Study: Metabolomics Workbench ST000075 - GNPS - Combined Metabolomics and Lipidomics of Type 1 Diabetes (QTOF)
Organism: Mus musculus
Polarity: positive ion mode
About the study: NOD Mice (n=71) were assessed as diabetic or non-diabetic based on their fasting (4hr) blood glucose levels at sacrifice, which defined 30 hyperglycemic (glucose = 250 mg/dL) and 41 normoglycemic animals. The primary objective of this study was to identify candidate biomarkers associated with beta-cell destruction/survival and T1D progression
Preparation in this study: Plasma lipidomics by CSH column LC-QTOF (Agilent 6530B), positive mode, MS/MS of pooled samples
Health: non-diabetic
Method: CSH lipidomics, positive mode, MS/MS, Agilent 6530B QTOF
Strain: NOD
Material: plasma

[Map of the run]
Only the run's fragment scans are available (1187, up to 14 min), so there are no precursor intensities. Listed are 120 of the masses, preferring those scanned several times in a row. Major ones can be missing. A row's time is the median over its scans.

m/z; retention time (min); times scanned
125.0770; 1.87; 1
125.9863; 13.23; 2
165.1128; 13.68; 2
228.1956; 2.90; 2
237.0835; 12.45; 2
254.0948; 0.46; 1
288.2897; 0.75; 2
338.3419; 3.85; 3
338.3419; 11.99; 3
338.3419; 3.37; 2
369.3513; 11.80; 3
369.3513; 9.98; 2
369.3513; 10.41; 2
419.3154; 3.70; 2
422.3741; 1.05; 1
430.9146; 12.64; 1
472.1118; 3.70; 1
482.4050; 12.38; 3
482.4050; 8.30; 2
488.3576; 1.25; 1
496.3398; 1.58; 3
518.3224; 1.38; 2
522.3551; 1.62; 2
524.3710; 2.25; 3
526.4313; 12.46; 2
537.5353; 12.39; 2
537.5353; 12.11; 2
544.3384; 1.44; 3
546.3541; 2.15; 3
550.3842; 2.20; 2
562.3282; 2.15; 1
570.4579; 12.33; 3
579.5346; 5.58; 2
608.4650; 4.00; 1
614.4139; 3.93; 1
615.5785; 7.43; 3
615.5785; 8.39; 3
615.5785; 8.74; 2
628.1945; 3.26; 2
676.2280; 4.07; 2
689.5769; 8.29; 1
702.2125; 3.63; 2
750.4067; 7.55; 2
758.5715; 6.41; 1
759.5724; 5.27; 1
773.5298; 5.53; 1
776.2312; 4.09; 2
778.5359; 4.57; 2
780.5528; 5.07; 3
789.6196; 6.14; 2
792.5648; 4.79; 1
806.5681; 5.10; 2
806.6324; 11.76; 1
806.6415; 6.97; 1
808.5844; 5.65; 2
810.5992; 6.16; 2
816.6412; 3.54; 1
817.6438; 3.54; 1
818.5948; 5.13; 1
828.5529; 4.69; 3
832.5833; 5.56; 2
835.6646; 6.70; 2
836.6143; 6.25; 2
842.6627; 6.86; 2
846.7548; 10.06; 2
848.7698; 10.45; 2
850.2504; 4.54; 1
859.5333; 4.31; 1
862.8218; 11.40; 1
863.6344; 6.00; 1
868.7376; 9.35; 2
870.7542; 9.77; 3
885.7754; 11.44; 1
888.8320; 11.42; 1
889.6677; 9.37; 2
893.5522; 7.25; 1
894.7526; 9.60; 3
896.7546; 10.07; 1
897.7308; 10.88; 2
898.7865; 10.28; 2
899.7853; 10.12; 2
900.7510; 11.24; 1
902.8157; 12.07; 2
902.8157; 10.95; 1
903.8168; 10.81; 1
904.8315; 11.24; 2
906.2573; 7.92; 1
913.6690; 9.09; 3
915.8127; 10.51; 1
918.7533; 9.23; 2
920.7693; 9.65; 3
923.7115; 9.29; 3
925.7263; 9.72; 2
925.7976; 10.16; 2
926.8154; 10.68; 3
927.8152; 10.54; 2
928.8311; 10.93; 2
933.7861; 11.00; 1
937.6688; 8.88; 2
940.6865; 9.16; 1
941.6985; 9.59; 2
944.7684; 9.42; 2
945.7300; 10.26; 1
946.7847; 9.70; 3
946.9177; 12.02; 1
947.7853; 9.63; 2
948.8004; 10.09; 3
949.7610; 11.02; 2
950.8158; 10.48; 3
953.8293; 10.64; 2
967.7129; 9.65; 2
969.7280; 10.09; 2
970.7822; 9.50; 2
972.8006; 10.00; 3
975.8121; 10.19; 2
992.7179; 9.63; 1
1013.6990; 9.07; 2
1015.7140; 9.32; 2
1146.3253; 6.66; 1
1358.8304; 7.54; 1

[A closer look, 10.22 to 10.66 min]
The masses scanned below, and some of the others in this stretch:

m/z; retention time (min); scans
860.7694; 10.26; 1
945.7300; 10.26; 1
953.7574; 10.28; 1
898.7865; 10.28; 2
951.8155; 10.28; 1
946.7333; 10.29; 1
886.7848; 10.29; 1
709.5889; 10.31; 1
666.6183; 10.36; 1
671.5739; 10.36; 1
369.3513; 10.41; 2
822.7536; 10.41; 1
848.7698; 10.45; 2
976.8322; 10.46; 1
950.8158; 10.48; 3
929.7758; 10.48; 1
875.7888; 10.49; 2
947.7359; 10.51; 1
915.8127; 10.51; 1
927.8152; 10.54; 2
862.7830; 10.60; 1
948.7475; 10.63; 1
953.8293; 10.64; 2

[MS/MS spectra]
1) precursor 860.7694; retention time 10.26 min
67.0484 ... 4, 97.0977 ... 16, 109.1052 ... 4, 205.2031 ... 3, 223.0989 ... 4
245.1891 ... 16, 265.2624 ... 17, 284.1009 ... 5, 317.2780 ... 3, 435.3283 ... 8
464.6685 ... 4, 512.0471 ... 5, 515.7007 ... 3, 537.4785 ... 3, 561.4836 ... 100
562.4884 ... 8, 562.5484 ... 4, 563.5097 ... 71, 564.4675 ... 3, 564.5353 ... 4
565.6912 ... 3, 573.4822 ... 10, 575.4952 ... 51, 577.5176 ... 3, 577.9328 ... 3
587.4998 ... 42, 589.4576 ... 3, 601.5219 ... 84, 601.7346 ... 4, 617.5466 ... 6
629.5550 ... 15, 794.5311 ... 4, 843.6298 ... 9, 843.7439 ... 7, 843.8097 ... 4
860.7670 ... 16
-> triacylglycerol; TG 51:3; C54H98O6; [M+NH4]+.
Assigned peaks:
245.1891 = C17H25O+
587.4998 = C38H67O4+
617.5466 = C40H73O4+
843.7439 = C54H99O6+
860.7670 = C54H102NO6+ precursor

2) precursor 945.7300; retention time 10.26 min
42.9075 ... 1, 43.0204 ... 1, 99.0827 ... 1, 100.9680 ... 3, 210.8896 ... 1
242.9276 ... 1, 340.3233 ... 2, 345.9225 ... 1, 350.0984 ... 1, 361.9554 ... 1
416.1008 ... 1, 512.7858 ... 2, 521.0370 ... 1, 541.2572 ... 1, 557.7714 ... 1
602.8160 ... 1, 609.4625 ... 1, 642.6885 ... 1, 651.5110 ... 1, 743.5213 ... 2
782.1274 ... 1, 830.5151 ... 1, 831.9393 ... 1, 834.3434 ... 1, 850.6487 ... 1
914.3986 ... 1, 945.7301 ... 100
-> Tentative composition C59H102KO6+. Another ion of the same compound would help confirm this.

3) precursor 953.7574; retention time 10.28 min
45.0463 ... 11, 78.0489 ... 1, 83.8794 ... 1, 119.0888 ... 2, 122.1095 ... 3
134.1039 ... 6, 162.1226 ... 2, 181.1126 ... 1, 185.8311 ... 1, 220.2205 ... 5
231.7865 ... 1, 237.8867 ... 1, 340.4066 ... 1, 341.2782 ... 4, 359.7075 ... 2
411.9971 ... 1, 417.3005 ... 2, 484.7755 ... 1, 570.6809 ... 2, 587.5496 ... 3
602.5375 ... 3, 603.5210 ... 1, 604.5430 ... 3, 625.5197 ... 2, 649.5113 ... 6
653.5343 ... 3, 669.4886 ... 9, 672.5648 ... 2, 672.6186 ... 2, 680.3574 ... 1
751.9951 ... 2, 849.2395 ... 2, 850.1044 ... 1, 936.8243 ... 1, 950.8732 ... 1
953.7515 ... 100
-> Ion formula C61H102NaO6+; adduct and structure open. Another ion of the same compound would help confirm this.

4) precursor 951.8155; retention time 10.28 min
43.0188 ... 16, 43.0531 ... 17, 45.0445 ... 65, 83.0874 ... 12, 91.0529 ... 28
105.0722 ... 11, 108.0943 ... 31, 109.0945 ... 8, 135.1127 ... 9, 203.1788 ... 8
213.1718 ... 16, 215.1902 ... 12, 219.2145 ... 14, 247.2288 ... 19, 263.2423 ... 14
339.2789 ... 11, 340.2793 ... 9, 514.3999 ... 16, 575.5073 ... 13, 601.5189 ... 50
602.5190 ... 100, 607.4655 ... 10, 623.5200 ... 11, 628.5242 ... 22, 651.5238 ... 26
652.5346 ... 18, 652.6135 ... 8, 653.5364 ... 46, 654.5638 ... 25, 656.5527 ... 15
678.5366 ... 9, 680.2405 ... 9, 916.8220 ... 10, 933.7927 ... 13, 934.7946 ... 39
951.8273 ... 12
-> Tentative composition C61H108NO6+. The selected precursor is its M+1 isotope peak.

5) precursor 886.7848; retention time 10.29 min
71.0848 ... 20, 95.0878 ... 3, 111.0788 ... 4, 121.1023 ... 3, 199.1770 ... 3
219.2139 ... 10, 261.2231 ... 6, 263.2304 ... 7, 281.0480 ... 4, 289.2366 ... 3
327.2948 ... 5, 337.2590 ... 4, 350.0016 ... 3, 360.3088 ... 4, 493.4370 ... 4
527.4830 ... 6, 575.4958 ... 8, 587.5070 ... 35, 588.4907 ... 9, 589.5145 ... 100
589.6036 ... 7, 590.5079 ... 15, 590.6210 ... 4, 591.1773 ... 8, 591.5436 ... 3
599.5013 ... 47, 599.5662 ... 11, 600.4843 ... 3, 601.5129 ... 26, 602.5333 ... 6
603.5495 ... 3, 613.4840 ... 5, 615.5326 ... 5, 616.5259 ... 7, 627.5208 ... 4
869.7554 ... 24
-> triacylglycerol; TG 53:4; C56H100O6; [M+NH4]+.
Assigned peaks:
71.0848 = C5H11+
337.2590 = C17H37O6+
360.3088 = C20H42NO4+
527.4830 = C36H63O2+
590.6210 = C40H80NO+
599.5013 = C39H67O4+
602.5333 = C35H72NO6+
615.5326 = C40H71O4+
616.5259 = C39H70NO4+
869.7554 = C56H101O6+

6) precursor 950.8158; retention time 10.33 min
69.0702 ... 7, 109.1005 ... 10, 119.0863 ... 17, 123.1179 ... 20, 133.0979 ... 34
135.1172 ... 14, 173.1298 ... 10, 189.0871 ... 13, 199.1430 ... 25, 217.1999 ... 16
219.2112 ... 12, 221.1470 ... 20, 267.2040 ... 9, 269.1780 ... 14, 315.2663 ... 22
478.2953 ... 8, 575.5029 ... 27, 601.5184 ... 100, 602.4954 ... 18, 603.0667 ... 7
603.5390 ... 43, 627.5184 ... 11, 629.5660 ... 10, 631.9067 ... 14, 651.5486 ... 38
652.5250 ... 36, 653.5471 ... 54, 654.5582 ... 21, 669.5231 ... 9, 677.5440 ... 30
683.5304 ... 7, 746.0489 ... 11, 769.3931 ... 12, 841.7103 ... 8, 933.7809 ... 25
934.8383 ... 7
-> Ion formula C61H108NO6+; adduct and structure open. Estimated probability 0.98. Class: Glycerolipids.
Assigned peaks:
69.0702 = C5H9+
109.1005 = C8H13+
119.0863 = C9H11+
135.1172 = C10H15+
219.2112 = C16H27+
269.1780 = C18H23NO+•
315.2663 = C22H35O+
478.2953 = C30H40NO4+
575.5029 = C37H67O4+
601.5184 = C39H69O4+
603.5390 = C42H69NO+•
627.5184 = C40H69NO4+•
629.5660 = C45H73O+
653.5471 = C43H73O4+
654.5582 = C43H74O4+•

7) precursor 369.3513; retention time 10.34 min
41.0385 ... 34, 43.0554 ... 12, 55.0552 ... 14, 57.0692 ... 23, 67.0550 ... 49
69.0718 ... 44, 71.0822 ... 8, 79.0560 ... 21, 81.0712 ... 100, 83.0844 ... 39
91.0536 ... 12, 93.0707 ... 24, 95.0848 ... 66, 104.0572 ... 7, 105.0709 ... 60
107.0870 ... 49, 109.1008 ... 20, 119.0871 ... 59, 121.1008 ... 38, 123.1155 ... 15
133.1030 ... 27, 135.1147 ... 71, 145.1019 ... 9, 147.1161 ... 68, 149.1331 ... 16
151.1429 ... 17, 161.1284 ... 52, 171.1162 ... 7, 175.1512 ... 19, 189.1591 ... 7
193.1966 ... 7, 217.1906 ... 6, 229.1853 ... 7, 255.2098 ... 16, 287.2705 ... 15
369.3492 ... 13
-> Tentative composition C27H45+. This scan alone may not settle the call.

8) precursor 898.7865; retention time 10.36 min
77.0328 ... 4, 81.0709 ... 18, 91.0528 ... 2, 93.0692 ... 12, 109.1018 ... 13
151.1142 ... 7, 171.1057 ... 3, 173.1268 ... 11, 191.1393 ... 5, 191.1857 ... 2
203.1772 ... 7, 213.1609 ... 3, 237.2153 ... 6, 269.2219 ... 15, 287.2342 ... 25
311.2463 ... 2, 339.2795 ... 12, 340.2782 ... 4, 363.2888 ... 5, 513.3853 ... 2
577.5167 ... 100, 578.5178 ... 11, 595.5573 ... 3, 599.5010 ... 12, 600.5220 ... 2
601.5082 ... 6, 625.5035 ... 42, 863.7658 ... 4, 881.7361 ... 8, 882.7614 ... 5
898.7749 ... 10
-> Ion formula C57H104NO6+; adduct and structure open. Estimated probability 1.00. Class: Glycerolipids.
Assigned peaks:
93.0692 = C7H9+
109.1018 = C8H13+
363.2888 = C23H39O3+
577.5167 = C37H69O4+
599.5010 = C39H67O4+
625.5035 = C40H67NO4+•
898.7749 = C57H104NO6+ precursor

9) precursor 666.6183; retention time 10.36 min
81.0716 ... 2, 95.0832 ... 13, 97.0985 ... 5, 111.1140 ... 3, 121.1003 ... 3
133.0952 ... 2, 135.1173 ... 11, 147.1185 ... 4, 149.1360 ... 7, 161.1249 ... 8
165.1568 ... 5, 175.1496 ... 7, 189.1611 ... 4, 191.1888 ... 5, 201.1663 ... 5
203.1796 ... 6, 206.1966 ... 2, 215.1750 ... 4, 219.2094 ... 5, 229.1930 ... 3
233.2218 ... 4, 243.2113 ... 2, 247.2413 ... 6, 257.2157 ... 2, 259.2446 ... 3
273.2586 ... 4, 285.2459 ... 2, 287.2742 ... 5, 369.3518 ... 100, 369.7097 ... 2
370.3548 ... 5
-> Lipid: CE 18:2 (C45H76O2, [M+NH4]+).
Assigned peaks:
135.1173 = C10H15+
203.1796 = C15H23+
219.2094 = C16H27+
247.2413 = C18H31+
287.2742 = C21H35+
369.3518 = C27H45+

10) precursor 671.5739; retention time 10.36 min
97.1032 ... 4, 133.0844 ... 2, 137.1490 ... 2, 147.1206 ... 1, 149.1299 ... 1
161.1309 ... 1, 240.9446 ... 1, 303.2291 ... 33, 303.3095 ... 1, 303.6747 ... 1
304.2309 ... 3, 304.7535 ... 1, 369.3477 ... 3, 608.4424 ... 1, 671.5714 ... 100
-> Elutes with scan 9, and the two masses fit one molecule, C45H76O2, as [M+NH4]+ there and [M+Na]+ here. Probably CE 18:2, C45H76O2, as [M+Na]+. Another ion of the same compound would help confirm this. Estimated probability 0.88.
Assigned peaks:
303.2291 = C18H32NaO2+
671.5714 = C45H76NaO2+ precursor

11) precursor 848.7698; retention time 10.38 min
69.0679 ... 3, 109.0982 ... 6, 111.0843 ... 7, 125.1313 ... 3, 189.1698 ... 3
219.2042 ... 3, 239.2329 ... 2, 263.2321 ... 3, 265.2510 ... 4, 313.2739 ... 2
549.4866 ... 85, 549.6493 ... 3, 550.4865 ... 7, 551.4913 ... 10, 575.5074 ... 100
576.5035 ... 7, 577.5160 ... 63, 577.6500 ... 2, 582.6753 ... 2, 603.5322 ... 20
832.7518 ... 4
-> [M+NH4]+ of TG 50:2, C53H98O6 (rule-based lipid annotation).
Assigned peaks:
265.2510 = C18H33O+
549.4866 = C35H65O4+
577.5160 = C37H69O4+
603.5322 = C39H71O4+

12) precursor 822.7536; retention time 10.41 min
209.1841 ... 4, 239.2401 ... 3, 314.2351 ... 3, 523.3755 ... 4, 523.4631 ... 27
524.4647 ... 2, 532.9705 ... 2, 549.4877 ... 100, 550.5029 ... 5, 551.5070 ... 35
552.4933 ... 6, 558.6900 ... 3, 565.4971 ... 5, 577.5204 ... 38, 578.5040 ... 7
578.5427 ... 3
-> Level 3: TG 48:1 | C51H96O6 | [M+NH4]+.
Assigned peaks:
549.4877 = C35H65O4+
577.5204 = C37H69O4+

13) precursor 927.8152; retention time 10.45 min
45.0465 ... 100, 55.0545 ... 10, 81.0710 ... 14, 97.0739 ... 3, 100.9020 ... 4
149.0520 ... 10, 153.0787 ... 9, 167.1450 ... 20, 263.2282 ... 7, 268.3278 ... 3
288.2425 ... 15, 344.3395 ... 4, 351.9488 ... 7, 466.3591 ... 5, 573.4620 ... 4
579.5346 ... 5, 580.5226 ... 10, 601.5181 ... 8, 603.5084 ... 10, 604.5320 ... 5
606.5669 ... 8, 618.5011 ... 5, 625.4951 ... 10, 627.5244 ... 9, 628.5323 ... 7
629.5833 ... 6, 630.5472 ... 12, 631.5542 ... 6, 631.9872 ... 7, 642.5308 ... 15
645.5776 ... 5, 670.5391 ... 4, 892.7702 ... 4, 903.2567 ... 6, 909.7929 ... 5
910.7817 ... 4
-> Tentative composition C59H108NO6+. The selected precursor is its M+1 isotope peak.

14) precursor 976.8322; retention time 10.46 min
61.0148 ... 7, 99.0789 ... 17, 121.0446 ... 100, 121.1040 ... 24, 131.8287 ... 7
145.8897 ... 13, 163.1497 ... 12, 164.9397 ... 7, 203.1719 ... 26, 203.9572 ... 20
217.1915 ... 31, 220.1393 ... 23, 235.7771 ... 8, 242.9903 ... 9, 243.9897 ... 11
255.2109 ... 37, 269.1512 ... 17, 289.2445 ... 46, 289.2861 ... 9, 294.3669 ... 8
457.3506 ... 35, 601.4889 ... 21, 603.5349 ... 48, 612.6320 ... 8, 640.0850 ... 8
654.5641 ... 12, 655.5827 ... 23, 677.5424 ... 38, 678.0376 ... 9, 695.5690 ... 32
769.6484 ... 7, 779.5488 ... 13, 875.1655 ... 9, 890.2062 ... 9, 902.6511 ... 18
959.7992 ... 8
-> Ion formula C63H110NO6+; adduct and structure open. Much of the strong signal is not assigned to this ion.

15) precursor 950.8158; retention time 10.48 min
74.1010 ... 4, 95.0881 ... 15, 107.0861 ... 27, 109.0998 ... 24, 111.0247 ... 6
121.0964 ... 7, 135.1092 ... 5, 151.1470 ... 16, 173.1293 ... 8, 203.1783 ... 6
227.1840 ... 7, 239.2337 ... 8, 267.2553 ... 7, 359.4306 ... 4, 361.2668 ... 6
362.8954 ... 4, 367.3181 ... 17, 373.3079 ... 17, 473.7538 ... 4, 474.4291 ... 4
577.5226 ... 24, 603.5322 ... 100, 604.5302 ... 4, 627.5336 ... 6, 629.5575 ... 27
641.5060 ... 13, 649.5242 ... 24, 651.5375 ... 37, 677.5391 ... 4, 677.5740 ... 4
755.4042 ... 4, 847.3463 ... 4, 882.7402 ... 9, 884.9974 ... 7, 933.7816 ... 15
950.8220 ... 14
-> Ion formula C61H108NO6+; adduct and structure open. Estimated probability 0.99. Class: Glycerolipids.
Assigned peaks:
107.0861 = C8H11+
151.1470 = C11H19+
203.1783 = C15H23+
373.3079 = C25H41O2+
474.4291 = C31H56NO2+
577.5226 = C40H67NO+•
603.5322 = C39H71O4+
604.5302 = C38H70NO4+
627.5336 = C41H71O4+
649.5242 = C39H71NO6+•
651.5375 = C43H71O4+
950.8220 = C61H108NO6+ precursor

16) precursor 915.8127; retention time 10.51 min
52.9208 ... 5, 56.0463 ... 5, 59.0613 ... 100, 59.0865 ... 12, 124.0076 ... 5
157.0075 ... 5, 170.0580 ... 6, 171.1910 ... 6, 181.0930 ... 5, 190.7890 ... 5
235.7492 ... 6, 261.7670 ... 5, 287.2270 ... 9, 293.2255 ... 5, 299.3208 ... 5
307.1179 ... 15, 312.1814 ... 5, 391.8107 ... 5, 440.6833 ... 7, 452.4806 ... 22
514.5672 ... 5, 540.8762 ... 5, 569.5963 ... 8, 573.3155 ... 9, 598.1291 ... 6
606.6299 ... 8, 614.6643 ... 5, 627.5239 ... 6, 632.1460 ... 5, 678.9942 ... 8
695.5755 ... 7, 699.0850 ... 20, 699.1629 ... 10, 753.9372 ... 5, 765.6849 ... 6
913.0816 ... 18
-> Tentative composition C57H107N2O6+. Another ion of the same compound would help confirm this. Estimated probability 0.54.
Assigned peaks:
59.0613 = C2H7N2+
293.2255 = C22H29+
307.1179 = C16H19O6+
312.1814 = C16H26NO5+
452.4806 = C30H62NO+
569.5963 = C36H77N2O2+

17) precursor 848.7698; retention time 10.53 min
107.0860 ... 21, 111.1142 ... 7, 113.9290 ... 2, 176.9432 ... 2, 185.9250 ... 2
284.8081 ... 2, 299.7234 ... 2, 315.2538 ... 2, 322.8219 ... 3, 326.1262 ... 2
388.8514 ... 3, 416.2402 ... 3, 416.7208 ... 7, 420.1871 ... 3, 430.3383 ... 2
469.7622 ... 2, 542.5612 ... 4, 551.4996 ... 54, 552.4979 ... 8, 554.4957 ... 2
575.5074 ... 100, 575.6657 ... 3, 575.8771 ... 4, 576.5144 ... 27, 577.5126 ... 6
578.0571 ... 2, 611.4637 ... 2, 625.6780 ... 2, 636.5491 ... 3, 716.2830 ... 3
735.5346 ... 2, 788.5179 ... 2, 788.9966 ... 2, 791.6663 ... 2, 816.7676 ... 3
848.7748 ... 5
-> triacylglycerol; TG 50:2; C53H98O6; [M+NH4]+.
Assigned peaks:
107.0860 = C8H11+
552.4979 = C34H66NO4+
848.7748 = C53H102NO6+ precursor

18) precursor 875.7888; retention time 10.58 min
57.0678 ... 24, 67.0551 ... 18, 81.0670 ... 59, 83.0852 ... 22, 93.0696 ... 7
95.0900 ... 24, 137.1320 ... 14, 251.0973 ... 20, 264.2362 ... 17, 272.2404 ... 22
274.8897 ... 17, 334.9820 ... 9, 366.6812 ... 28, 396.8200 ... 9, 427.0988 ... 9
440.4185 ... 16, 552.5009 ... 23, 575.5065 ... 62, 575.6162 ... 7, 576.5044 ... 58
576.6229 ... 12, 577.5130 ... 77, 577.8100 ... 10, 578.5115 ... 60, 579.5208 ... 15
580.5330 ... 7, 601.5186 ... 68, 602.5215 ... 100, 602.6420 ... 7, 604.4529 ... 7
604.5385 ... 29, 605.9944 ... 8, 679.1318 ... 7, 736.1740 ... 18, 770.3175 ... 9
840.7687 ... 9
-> Tentative composition C55H104NO6+. The selected precursor is its M+1 isotope peak.

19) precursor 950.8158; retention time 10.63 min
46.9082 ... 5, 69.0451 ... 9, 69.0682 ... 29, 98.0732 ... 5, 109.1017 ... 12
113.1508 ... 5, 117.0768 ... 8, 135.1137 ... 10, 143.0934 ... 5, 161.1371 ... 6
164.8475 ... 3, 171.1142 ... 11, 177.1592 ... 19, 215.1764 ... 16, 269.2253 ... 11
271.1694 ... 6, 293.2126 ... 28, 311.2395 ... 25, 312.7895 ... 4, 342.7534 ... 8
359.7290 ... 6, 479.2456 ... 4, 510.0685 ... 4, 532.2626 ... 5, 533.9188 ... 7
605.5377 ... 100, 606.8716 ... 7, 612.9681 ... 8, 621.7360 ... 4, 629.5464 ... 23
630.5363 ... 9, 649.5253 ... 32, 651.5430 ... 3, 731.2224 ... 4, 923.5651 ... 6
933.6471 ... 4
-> Ion formula C61H108NO6+; adduct and structure open. Estimated probability 0.98. Class: Glycerolipids.
Assigned peaks:
109.1017 = C8H13+
269.2253 = C20H29+
271.1694 = C18H23O2+
293.2126 = C21H27N+•
605.5377 = C38H71NO4+•
629.5464 = C41H73O4+
649.5253 = C39H71NO6+•

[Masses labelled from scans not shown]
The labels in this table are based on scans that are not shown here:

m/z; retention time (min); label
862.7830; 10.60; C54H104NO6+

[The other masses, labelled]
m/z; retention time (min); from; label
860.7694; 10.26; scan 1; TG 51:3, C54H98O6 [M+NH4]+
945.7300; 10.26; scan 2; tentatively C59H102KO6+
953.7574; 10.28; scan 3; probably C61H102NaO6+
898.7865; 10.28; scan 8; C57H104NO6+
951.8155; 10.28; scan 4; perhaps an isotope peak of C61H108NO6+
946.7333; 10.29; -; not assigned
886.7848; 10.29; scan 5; TG 53:4, C56H100O6 [M+NH4]+
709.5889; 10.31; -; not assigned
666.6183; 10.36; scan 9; CE 18:2, C45H76O2 [M+NH4]+
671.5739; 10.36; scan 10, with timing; probably [M+Na]+ of the molecule that gives 666.6183 (CE 18:2)
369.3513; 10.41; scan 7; tentatively C27H45+
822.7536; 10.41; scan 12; TG 48:1, C51H96O6 [M+NH4]+
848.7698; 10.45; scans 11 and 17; TG 50:2, C53H98O6 [M+NH4]+
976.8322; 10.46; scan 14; probably C63H110NO6+ (the spectrum may be mixed)
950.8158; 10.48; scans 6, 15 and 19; C61H108NO6+
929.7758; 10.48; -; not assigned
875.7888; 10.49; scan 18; perhaps an isotope peak of C55H104NO6+
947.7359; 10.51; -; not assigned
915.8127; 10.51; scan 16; tentatively C57H107N2O6+
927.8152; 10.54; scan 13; perhaps an isotope peak of C59H108NO6+
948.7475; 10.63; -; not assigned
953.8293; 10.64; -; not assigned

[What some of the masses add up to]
- At 10.36 min, 2 masses probably come from one molecule, CE 18:2 (C45H76O2): 666.6183 [M+NH4]+ and 671.5739 [M+Na]+.